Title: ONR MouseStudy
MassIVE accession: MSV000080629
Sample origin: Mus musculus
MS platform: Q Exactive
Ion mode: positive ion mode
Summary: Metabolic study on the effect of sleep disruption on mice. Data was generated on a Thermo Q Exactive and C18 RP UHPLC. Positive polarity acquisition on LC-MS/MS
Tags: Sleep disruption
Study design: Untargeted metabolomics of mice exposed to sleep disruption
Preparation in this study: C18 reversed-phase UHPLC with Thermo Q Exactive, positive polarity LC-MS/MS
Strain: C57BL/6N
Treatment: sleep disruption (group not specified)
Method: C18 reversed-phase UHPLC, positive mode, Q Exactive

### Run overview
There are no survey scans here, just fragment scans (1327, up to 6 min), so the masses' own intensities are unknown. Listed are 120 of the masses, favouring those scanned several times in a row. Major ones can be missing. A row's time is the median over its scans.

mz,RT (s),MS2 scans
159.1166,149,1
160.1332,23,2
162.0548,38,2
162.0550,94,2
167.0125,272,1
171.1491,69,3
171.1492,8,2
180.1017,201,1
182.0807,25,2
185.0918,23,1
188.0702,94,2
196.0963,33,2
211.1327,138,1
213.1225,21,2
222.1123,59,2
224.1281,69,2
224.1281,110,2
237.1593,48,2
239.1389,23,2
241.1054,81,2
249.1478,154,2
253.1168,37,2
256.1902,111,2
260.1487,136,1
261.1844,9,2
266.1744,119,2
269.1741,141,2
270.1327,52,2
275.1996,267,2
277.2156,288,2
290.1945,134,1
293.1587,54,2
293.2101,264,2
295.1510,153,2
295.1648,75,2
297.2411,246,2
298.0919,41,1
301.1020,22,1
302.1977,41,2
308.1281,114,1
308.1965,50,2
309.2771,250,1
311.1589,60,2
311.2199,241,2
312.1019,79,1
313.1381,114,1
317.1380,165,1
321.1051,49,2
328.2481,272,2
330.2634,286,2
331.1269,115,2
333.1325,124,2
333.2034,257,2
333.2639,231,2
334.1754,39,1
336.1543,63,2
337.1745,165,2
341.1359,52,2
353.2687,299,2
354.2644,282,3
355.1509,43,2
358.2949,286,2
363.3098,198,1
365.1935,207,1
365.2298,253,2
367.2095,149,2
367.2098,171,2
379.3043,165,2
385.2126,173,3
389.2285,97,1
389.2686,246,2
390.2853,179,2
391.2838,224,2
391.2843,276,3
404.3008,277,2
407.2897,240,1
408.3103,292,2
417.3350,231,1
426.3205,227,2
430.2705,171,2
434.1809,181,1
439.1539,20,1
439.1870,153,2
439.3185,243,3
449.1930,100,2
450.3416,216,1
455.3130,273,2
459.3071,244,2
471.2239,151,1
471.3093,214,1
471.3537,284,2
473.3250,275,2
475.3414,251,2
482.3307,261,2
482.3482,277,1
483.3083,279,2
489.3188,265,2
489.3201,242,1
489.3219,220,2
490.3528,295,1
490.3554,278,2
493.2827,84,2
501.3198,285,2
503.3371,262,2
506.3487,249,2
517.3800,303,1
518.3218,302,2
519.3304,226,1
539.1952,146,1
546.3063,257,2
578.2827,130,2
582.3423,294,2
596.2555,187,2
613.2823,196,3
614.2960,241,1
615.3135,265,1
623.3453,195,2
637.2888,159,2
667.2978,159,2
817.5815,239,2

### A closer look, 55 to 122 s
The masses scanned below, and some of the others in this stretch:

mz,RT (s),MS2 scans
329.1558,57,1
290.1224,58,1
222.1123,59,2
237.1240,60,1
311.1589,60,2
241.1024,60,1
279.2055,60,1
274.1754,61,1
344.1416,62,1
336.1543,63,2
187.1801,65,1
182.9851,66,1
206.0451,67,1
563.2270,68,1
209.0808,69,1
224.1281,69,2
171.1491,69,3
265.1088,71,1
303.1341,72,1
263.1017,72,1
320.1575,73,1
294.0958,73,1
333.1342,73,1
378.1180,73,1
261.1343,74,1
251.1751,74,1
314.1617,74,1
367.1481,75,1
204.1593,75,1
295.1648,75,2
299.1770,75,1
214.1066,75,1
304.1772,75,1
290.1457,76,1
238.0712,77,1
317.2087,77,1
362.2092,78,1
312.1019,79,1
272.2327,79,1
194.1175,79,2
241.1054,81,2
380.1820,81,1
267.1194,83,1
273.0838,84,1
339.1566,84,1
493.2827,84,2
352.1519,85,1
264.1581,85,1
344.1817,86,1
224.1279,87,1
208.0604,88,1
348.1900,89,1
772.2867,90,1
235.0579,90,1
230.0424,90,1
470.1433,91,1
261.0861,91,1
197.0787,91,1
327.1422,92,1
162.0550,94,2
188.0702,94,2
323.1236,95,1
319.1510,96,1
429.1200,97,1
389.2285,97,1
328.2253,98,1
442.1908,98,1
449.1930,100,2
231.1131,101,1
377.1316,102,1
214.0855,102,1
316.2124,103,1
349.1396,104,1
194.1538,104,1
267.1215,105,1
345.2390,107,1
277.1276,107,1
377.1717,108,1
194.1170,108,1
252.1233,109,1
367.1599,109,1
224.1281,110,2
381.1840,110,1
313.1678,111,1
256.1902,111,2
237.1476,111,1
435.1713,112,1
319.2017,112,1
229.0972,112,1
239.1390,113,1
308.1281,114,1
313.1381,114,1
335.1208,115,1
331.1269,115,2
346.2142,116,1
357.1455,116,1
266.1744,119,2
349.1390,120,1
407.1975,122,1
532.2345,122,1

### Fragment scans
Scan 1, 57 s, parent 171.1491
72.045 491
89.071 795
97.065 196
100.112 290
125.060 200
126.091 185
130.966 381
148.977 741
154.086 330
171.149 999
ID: C9H19N2O+; most likely C9H18N2O as [M+H]+. No structure assigned.

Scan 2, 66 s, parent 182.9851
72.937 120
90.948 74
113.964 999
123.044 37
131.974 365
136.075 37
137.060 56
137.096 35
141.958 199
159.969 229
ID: Reads as inorganic or metal-containing ion. Estimated probability 0.80.

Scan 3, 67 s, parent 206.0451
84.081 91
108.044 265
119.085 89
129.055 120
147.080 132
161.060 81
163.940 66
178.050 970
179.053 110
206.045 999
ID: Likely xanthurenic acid, O=C(O)c1cc(O)c2cccc(O)c2n1 (C10H7NO4, [M+H]+). Estimated probability 0.86.
Chance of each structure for C10H7NO4 [M+H]+: xanthurenic acid, O=C(O)c1cc(O)c2cccc(O)c2n1: 86%; none of these: 14%
Annotated peaks: 108.044 C6H6NO+ loss of C4H2O3; 178.050 C9H8NO3+ loss of CO; 206.045 C10H8NO4+ precursor

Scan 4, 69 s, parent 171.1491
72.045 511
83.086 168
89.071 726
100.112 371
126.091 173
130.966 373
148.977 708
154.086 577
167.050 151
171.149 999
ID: The ion is C9H19N2O+. A better scan would help confirm this.

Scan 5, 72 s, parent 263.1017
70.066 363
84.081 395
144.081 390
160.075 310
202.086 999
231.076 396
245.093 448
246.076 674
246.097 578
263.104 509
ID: C13H15N2O4+; most likely C13H14N2O4 as [M+H]+. No structure assigned. Estimated probability 0.92.
Annotated peaks: 70.066 C4H8N+; 84.081 C5H10N+; 144.081 C10H10N+; 160.075 C10H10NO+; 202.086 C12H12NO2+ loss of CH3NO2; 231.076 C12H11N2O3+ loss of CH4O; 245.093 C13H13N2O3+ loss of H2O; 246.076 C13H12NO4+ loss of NH3; 263.104 C13H15N2O4+ precursor

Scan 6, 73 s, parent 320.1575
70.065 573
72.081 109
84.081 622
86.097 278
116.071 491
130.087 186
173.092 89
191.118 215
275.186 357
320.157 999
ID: Fragments with one fitting formula: 130.087 C6H12NO2+, 116.071 C5H10NO2+, 86.097 C5H12N+, 84.081 C5H10N+, 72.081 C4H10N+, 70.065 C4H8N+.

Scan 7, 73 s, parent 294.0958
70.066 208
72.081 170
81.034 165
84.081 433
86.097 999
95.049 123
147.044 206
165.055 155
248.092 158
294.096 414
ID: Ion formula probably C12H17NNaO6+. Another ion of the same compound would help confirm this. Estimated probability 0.74.
Annotated peaks: 70.066 C4H8N+; 72.081 C4H10N+; 81.034 C5H5O+; 84.081 C5H10N+; 86.097 C5H12N+; 95.049 C6H7O+; 147.044 C9H7O2+; 165.055 C9H9O3+; 294.096 C12H17NNaO6+ precursor

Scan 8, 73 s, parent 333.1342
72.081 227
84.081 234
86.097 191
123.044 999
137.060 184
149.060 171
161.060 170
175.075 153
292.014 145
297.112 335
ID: Candidate ion formulas, none certain: C19H17N4O2+, score 0.22. Mass differences fit 2 H2O to 297.112. Fragments with one fitting formula: 86.097 C5H12N+, 84.081 C5H10N+, 72.081 C4H10N+.

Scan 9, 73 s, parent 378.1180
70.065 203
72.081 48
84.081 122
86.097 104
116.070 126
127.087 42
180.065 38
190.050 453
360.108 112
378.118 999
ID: The ion is best explained as C18H20NO8+.
Annotated peaks: 70.065 C4H8N+; 72.081 C4H10N+; 84.081 C5H10N+; 86.097 C5H12N+; 116.070 C5H10NO2+; 180.065 C9H10NO3+; 190.050 C10H8NO3+; 360.108 C18H18NO7+ loss of H2O; 378.118 C18H20NO8+ precursor

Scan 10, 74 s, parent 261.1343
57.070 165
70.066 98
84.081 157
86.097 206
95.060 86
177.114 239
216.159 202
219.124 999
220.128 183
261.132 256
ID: Candidate ion formulas, none certain: C13H17N4O2+, score 0.85. Top candidate: [M+H]+ of C13H16N4O2. Assuming C13H17N4O2+: peaks explained: 219.124 C11H15N4O+, 95.060 C5H7N2+, 86.097 C5H12N+, 84.081 C5H10N+, 70.066 C4H8N+, 57.070 C4H9+. Mass differences fit C2H2O to 219.124.

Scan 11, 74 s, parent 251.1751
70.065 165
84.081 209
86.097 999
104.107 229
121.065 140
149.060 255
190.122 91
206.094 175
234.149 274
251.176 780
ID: C14H23N2O2+; most likely C14H22N2O2 as [M+H]+. No structure assigned. Estimated probability 0.72.
Chance of each structure for C14H22N2O2 [M+H]+: NCCCCCNC(=O)CCc1ccccc1O (in silico): 6%; NCCCCCNC(=O)CCc1ccc(O)cc1 (in silico): 5%; none of these: 89%
Annotated peaks: 70.065 C4H8N+; 84.081 C5H10N+; 86.097 C5H12N+; 104.107 C5H14NO+; 121.065 C8H9O+; 149.060 C9H9O2+; 190.122 C12H16NO+ loss of C2H7NO; 234.149 C14H20NO2+ loss of NH3; 251.176 C14H23N2O2+ precursor

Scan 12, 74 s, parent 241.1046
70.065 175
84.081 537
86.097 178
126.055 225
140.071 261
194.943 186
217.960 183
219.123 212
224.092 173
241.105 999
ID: Fragments with one fitting formula: 86.097 C5H12N+, 84.081 C5H10N+, 70.065 C4H8N+.

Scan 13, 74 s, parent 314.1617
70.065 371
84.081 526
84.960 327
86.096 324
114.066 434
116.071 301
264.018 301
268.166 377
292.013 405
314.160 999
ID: Fragments with one fitting formula: 116.071 C5H10NO2+, 86.096 C5H12N+, 84.081 C5H10N+, 70.065 C4H8N+.

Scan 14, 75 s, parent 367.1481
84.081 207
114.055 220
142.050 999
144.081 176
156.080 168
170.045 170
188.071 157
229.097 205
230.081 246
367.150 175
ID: C17H23N2O7+; most likely C17H22N2O7 as [M+H]+. No structure assigned. Estimated probability 0.71.
Annotated peaks: 84.081 C5H10N+; 114.055 C5H8NO2+; 142.050 C6H8NO3+; 144.081 C10H10N+; 156.080 C11H10N+; 170.045 C7H8NO4+; 188.071 C11H10NO2+; 229.097 C13H13N2O2+; 230.081 C13H12NO3+; 367.150 C17H23N2O7+ precursor

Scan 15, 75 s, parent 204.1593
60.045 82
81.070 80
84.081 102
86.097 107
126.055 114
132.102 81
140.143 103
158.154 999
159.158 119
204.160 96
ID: C10H22NO3+; most likely C10H21NO3 as [M+H]+. No structure assigned. Estimated probability 0.88. Class: Carboxylic acids and derivatives.
Chance of each structure for C10H21NO3 [M+H]+: NC(CCCCCCCCO)C(=O)O (in silico): 16%; 2-amino-3-hydroxydecanoic acid, CCCCCCCC(O)C(N)C(=O)O: 5%; none of these: 79%
Annotated peaks: 60.045 C2H6NO+; 81.070 C6H9+; 84.081 C5H10N+; 86.097 C5H12N+; 132.102 C6H14NO2+ loss of C4H8O; 140.143 C9H18N+ loss of CH2O2 + H2O; 158.154 C9H20NO+ loss of CH2O2; 204.160 C10H22NO3+ precursor

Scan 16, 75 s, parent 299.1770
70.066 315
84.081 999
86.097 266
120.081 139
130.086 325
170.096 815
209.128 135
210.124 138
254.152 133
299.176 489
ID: Ion formula probably C18H23N2O2+. A better scan would help confirm this. Estimated probability 0.56.
Annotated peaks: 70.066 C4H8N+; 84.081 C5H10N+; 86.097 C5H12N+; 120.081 C8H10N+; 130.086 C6H12NO2+; 170.096 C12H12N+; 209.128 C11H17N2O2+ loss of C7H6; 254.152 C17H20NO+ loss of CH3NO; 299.176 C18H23N2O2+ precursor

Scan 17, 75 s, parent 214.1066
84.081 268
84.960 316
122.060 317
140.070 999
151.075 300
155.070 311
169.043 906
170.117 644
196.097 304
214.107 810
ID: The ion is C10H16NO4+. Estimated probability 1.00.
Chance of each structure for C10H12O4 [M+NH4]+: Cantharidin, CC12C(=O)OC(=O)C1(C)C1CCC2O1: 11%; none of these: 89%
Annotated peaks: 84.081 C5H10N+; 122.060 C7H8NO+ loss of C3H8O3; 140.070 C7H10NO2+ loss of C3H6O2; 151.075 C9H11O2+ loss of CH5NO2; 155.070 C8H11O3+ loss of C2H5NO; 170.117 C9H16NO2+ loss of CO2; 196.097 C10H14NO3+ loss of H2O; 214.107 C10H16NO4+ precursor

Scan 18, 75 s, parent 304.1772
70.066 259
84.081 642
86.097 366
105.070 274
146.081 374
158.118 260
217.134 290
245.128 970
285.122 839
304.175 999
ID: C15H22N5O2+; most likely C15H21N5O2 as [M+H]+. No structure assigned. Estimated probability 0.77.
Annotated peaks: 70.066 C4H8N+; 84.081 C5H10N+; 86.097 C5H12N+; 105.070 C8H9+; 158.118 C8H16NO2+; 217.134 C13H17N2O+ loss of C2H5N3O; 245.128 C14H17N2O2+ loss of CH5N3; 304.175 C15H22N5O2+ precursor

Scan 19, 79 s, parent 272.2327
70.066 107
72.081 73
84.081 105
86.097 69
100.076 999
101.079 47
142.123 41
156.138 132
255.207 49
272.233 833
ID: C14H30N3O2+; most likely C14H29N3O2 as [M+H]+. No structure assigned. Estimated probability 0.89.
Annotated peaks: 70.066 C4H8N+; 72.081 C4H10N+; 84.081 C5H10N+; 86.097 C5H12N+; 100.076 C5H10NO+; 142.123 C8H16NO+; 156.138 C9H18NO+; 255.207 C14H27N2O2+ loss of NH3; 272.233 C14H30N3O2+ precursor

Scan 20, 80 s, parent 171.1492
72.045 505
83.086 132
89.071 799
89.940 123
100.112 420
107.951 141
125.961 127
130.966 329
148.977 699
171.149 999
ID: C9H19N2O+; most likely C9H18N2O as [M+H]+. No structure assigned. Estimated probability 0.81.
Annotated peaks: 72.045 C3H6NO+ loss of C6H13N; 83.086 C6H11+ loss of C3H8N2O; 89.071 C3H9N2O+ loss of C6H10; 100.112 C6H14N+ loss of C3H5NO; 171.149 C9H19N2O+ precursor

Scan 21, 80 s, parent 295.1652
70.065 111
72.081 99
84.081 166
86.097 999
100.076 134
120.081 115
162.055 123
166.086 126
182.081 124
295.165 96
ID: [M+H]+ of C15H22N2O4; probably H-Leu-Tyr-OH, CC(C)CC(N)C(=O)NC(Cc1ccc(O)cc1)C(=O)O or a near isomer. Estimated probability 0.79. Class: Carboxylic acids and derivatives.
Chance of each structure for C15H22N2O4 [M+H]+: H-Leu-Tyr-OH, CC(C)CC(N)C(=O)NC(Cc1ccc(O)cc1)C(=O)O: 31%; Ile-Tyr, CCC(C)C(N)C(=O)NC(Cc1ccc(O)cc1)C(=O)O: 9%; none of these: 60%
Annotated peaks: 70.065 C4H8N+; 72.081 C4H10N+; 84.081 C5H10N+; 86.097 C5H12N+; 100.076 C5H10NO+; 120.081 C8H10N+; 162.055 C9H8NO2+; 166.086 C9H12NO2+; 182.081 C9H12NO3+; 295.165 C15H23N2O4+ precursor

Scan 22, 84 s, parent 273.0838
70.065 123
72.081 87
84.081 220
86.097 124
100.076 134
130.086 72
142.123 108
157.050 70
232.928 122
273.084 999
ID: The ion is C12H14N2NaO4+. Another ion of the same compound would help confirm this. Estimated probability 0.94.
Annotated peaks: 70.065 C4H8N+; 72.081 C4H10N+; 84.081 C5H10N+; 100.076 C5H10NO+; 130.086 C6H12NO2+; 157.050 C7H9O4+; 273.084 C12H14N2NaO4+ precursor

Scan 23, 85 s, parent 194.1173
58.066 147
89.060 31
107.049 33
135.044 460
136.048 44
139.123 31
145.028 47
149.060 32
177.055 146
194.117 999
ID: Ion formula probably C11H16NO2+. Estimated probability 0.79.
Chance of each structure for C11H16NO2 [M]+: (4-carboxyphenyl)methyl-trimethylazanium, C[N+](C)(C)Cc1ccc(C(=O)O)cc1: 16%; none of these: 84%
Annotated peaks: 58.066 C3H8N+; 107.049 C7H7O+ loss of C4H9NO; 135.044 C8H7O2+ loss of C3H9N; 149.060 C9H9O2+ loss of C2H7N; 194.117 C11H16NO2+ precursor

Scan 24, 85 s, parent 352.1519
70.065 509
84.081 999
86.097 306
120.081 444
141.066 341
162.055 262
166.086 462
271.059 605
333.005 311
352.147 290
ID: C16H22N3O6+; most likely C16H21N3O6 as [M+H]+. No structure assigned. Estimated probability 0.98.
Annotated peaks: 70.065 C4H8N+; 84.081 C5H10N+; 86.097 C5H12N+; 120.081 C8H10N+; 141.066 C6H9N2O2+; 162.055 C9H8NO2+; 166.086 C9H12NO2+; 352.147 C16H22N3O6+ precursor

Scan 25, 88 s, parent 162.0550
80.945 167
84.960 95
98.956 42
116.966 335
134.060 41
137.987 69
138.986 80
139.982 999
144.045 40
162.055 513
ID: Ion formula probably C9H8NO2+. May be an in-source fragment. Some main peaks are unassigned, so the spectrum may be mixed.

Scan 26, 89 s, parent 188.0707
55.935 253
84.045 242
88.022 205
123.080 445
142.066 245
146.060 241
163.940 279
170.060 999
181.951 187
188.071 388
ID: The ion is C11H10NO2+. May be an in-source fragment. Some main peaks are unassigned, so the spectrum may be mixed.

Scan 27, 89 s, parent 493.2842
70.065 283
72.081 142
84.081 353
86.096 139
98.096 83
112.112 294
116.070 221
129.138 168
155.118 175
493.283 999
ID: Tentatively O=C1C2c3cc(ccc3OC2c2ccc(O)cc2)C2CC(O)=NCCCN1CCCCNCCCN2 or a related isomer (C28H36N4O4, [M+H]+). Estimated probability 0.52.
Chance of each structure for C28H36N4O4 [M+H]+: O=C1C2c3cc(ccc3OC2c2ccc(O)cc2)C2CC(O)=NCCCN1CCCCNCCCN2: 41%; O=C1CC2NCCCNCCCCN(CCCN1)C(=O)C=Cc1ccc(O)c(c1)Oc1ccc2cc1: 9%; O=C1CC2NCCCNCCCCN(CCCN1)C(=O)C1c3c(cccc32)OC1c1ccc(O)cc1: 6%; none of these: 44%
Annotated peaks: 70.065 C4H8N+; 72.081 C4H10N+; 84.081 C5H10N+; 86.096 C5H12N+; 98.096 C6H12N+; 112.112 C7H14N+; 116.070 C5H10NO2+; 129.138 C7H17N2+; 155.118 C8H15N2O+; 493.283 C28H37N4O4+ precursor

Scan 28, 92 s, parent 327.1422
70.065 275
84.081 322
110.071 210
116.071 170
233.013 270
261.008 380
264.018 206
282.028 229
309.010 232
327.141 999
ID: Fragments with one fitting formula: 116.071 C5H10NO2+, 84.081 C5H10N+, 70.065 C4H8N+.

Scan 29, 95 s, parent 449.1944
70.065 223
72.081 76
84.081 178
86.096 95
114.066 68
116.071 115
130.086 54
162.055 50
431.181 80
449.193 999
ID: Fragments with one fitting formula: 116.071 C5H10NO2+, 86.096 C5H12N+, 84.081 C5H10N+, 72.081 C4H10N+, 70.065 C4H8N+.

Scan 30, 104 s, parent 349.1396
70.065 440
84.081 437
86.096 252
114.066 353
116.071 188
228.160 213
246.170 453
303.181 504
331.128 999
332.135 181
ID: Mass differences fit H2O to 331.128. Fragments with one fitting formula: 116.071 C5H10NO2+, 86.096 C5H12N+, 84.081 C5H10N+, 70.065 C4H8N+.

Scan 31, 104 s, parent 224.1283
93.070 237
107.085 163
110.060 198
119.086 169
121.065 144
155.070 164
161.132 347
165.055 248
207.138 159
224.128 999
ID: Ion formula probably C12H18NO3+. Estimated probability 0.78.
Annotated peaks: 93.070 C7H9+; 107.085 C8H11+; 110.060 C6H8NO+; 119.086 C9H11+; 121.065 C8H9O+; 155.070 C8H11O3+ loss of C4H7N; 165.055 C9H9O3+ loss of C3H9N; 224.128 C12H18NO3+ precursor

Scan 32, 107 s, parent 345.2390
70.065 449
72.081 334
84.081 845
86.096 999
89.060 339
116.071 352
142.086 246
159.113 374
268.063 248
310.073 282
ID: Fragments with one fitting formula: 116.071 C5H10NO2+, 89.060 C4H9O2+, 86.096 C5H12N+, 84.081 C5H10N+, 72.081 C4H10N+, 70.065 C4H8N+.

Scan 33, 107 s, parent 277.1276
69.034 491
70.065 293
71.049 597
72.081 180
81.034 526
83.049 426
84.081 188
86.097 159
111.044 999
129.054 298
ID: Fragments with one fitting formula: 86.097 C5H12N+, 84.081 C5H10N+, 72.081 C4H10N+, 70.065 C4H8N+, 69.034 C4H5O+.

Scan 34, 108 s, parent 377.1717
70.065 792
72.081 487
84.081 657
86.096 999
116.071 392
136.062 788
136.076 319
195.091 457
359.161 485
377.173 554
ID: Ion formula probably C19H25N2O6+. Another ion of the same compound would help confirm this. Estimated probability 0.52.
Annotated peaks: 70.065 C4H8N+; 72.081 C4H10N+; 84.081 C5H10N+; 86.096 C5H12N+; 116.071 C5H10NO2+; 136.076 C8H10NO+; 195.091 C13H11N2+; 359.161 C19H23N2O5+ loss of H2O; 377.173 C19H25N2O6+ precursor

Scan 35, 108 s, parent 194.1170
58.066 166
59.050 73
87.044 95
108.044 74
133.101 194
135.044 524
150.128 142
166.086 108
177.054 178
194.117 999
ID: C11H16NO2+; most likely C11H15NO2 as [M+H]+. No structure assigned. Estimated probability 0.82.
Chance of each structure for C11H15NO2 [M+H]+: 2-oxa-4-azatetracyclo[6.3.1.16,10.01,5]tridecan-3-one, O=C1NC2C3CC4CC(C3)CC2(C4)O1: 6%; 1,3-Benzodioxolylbutanamine, CCC(N)Cc1ccc2c(c1)OCO2: 4%; none of these: 90%
Annotated peaks: 58.066 C3H8N+; 59.050 C3H7O+; 87.044 C4H7O2+; 108.044 C6H6NO+ loss of C5H10O; 135.044 C8H7O2+ loss of C3H9N; 150.128 C10H16N+ loss of CO2; 166.086 C9H12NO2+ loss of C2H4; 194.117 C11H16NO2+ precursor

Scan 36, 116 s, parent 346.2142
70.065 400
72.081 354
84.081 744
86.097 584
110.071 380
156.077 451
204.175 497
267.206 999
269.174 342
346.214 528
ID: Candidate ion formulas, none certain: C19H28N3O3+, score 0.17; C16H32N3O3S+, score 0.08. Fragments with one fitting formula: 86.097 C5H12N+, 84.081 C5H10N+, 72.081 C4H10N+, 70.065 C4H8N+.

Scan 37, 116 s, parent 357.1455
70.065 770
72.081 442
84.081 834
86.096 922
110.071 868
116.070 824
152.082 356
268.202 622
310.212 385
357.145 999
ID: Fragments with one fitting formula: 116.070 C5H10NO2+, 86.096 C5H12N+, 84.081 C5H10N+, 72.081 C4H10N+, 70.065 C4H8N+.

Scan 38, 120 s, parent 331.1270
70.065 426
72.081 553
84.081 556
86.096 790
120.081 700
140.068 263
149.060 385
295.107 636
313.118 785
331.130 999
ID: Mass differences fit H2O to 313.118, 2 H2O to 295.107. Fragments with one fitting formula: 120.081 C8H10N+, 86.096 C5H12N+, 84.081 C5H10N+, 72.081 C4H10N+, 70.065 C4H8N+.

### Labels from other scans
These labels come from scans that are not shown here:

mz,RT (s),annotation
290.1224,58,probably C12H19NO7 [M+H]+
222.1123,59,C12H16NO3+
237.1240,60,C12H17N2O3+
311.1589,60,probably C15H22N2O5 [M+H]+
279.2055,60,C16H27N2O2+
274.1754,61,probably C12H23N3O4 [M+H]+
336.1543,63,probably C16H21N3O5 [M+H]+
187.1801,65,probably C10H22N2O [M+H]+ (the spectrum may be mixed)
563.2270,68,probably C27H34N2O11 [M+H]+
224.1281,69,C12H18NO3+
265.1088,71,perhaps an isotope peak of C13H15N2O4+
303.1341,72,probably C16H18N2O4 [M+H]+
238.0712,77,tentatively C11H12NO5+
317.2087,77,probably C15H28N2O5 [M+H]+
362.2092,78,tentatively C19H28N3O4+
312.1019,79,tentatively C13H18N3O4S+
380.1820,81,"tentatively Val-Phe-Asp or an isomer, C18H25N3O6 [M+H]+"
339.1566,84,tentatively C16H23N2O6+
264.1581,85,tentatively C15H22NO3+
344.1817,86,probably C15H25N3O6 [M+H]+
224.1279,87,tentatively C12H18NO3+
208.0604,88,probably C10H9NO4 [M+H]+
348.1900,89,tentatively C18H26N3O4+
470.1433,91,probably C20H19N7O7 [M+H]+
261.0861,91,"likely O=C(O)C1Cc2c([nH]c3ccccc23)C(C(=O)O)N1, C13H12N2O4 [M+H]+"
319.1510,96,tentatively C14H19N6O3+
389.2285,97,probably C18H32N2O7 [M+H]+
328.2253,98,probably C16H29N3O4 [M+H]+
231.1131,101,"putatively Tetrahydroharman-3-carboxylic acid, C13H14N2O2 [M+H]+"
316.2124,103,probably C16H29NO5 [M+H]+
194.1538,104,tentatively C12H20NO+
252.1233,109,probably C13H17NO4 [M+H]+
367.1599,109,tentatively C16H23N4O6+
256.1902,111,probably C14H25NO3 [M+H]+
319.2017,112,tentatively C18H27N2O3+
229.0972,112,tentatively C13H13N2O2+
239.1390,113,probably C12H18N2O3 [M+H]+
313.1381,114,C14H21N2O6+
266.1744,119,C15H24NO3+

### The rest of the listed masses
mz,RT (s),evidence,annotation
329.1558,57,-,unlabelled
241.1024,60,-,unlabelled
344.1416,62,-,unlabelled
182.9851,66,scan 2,probably an inorganic or metal-containing ion
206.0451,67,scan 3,"likely xanthurenic acid, C10H7NO4 [M+H]+"
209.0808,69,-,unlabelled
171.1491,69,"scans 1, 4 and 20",probably C9H18N2O [M+H]+
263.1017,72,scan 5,probably C13H14N2O4 [M+H]+
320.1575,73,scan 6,unlabelled
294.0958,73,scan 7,tentatively C12H17NNaO6+
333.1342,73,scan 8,unlabelled
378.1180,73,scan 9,C18H20NO8+
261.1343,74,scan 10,unlabelled
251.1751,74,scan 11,probably C14H22N2O2 [M+H]+
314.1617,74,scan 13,unlabelled
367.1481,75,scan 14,probably C17H22N2O7 [M+H]+
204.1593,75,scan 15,probably C10H21NO3 [M+H]+
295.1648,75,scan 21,"likely H-Leu-Tyr-OH or an isomer, C15H22N2O4 [M+H]+"
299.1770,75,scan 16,tentatively C18H23N2O2+
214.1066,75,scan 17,C10H16NO4+
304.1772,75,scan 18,probably C15H21N5O2 [M+H]+
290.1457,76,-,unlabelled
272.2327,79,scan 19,probably C14H29N3O2 [M+H]+
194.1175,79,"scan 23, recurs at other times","tentatively C11H16NO2+ (perhaps background, or a peak's tail)"
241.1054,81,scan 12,unlabelled
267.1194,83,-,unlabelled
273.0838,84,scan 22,probably C12H14N2NaO4+
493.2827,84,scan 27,"tentatively O=C1C2c3cc(ccc3OC2c2ccc(O)cc2)C2CC(O)=NCCCN1CCCCNCCCN2 or an isomer, C28H36N4O4 [M+H]+"
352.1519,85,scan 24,probably C16H21N3O6 [M+H]+
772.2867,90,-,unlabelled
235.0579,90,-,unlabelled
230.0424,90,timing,probably [M+Na]+ of the molecule that gives 208.0604 (C10H9NO4)
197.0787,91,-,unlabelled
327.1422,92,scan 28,unlabelled
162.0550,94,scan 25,tentatively C9H8NO2+ (the spectrum may be mixed)
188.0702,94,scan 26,probably C11H10NO2+ (the spectrum may be mixed)
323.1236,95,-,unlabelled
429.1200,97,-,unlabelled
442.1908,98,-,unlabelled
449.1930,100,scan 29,unlabelled
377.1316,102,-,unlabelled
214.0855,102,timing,probably [M+H-NH3]+ of the molecule that gives 231.1131 (putatively Tetrahydroharman-3-carboxylic acid)
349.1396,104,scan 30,unlabelled
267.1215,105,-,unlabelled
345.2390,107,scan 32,unlabelled
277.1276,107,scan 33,unlabelled
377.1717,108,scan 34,tentatively C19H25N2O6+
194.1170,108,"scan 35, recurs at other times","probably C11H15NO2 [M+H]+ (perhaps background, or a peak's tail)"
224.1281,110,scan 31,tentatively C12H18NO3+
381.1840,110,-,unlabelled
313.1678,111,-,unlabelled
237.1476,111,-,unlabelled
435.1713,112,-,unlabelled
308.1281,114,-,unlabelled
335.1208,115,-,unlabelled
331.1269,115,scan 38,unlabelled
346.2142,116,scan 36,unlabelled
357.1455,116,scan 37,unlabelled
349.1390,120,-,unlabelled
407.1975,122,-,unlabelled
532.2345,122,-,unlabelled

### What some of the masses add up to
- At 88 s, 2 masses probably come from one molecule, C10H9NO4: 208.0604 [M+H]+ and 230.0424 [M+Na]+.
- At 101 s, 2 masses probably come from one molecule, putatively Tetrahydroharman-3-carboxylic acid (C13H14N2O2): 231.1131 [M+H]+ and 214.0855 [M+H-NH3]+.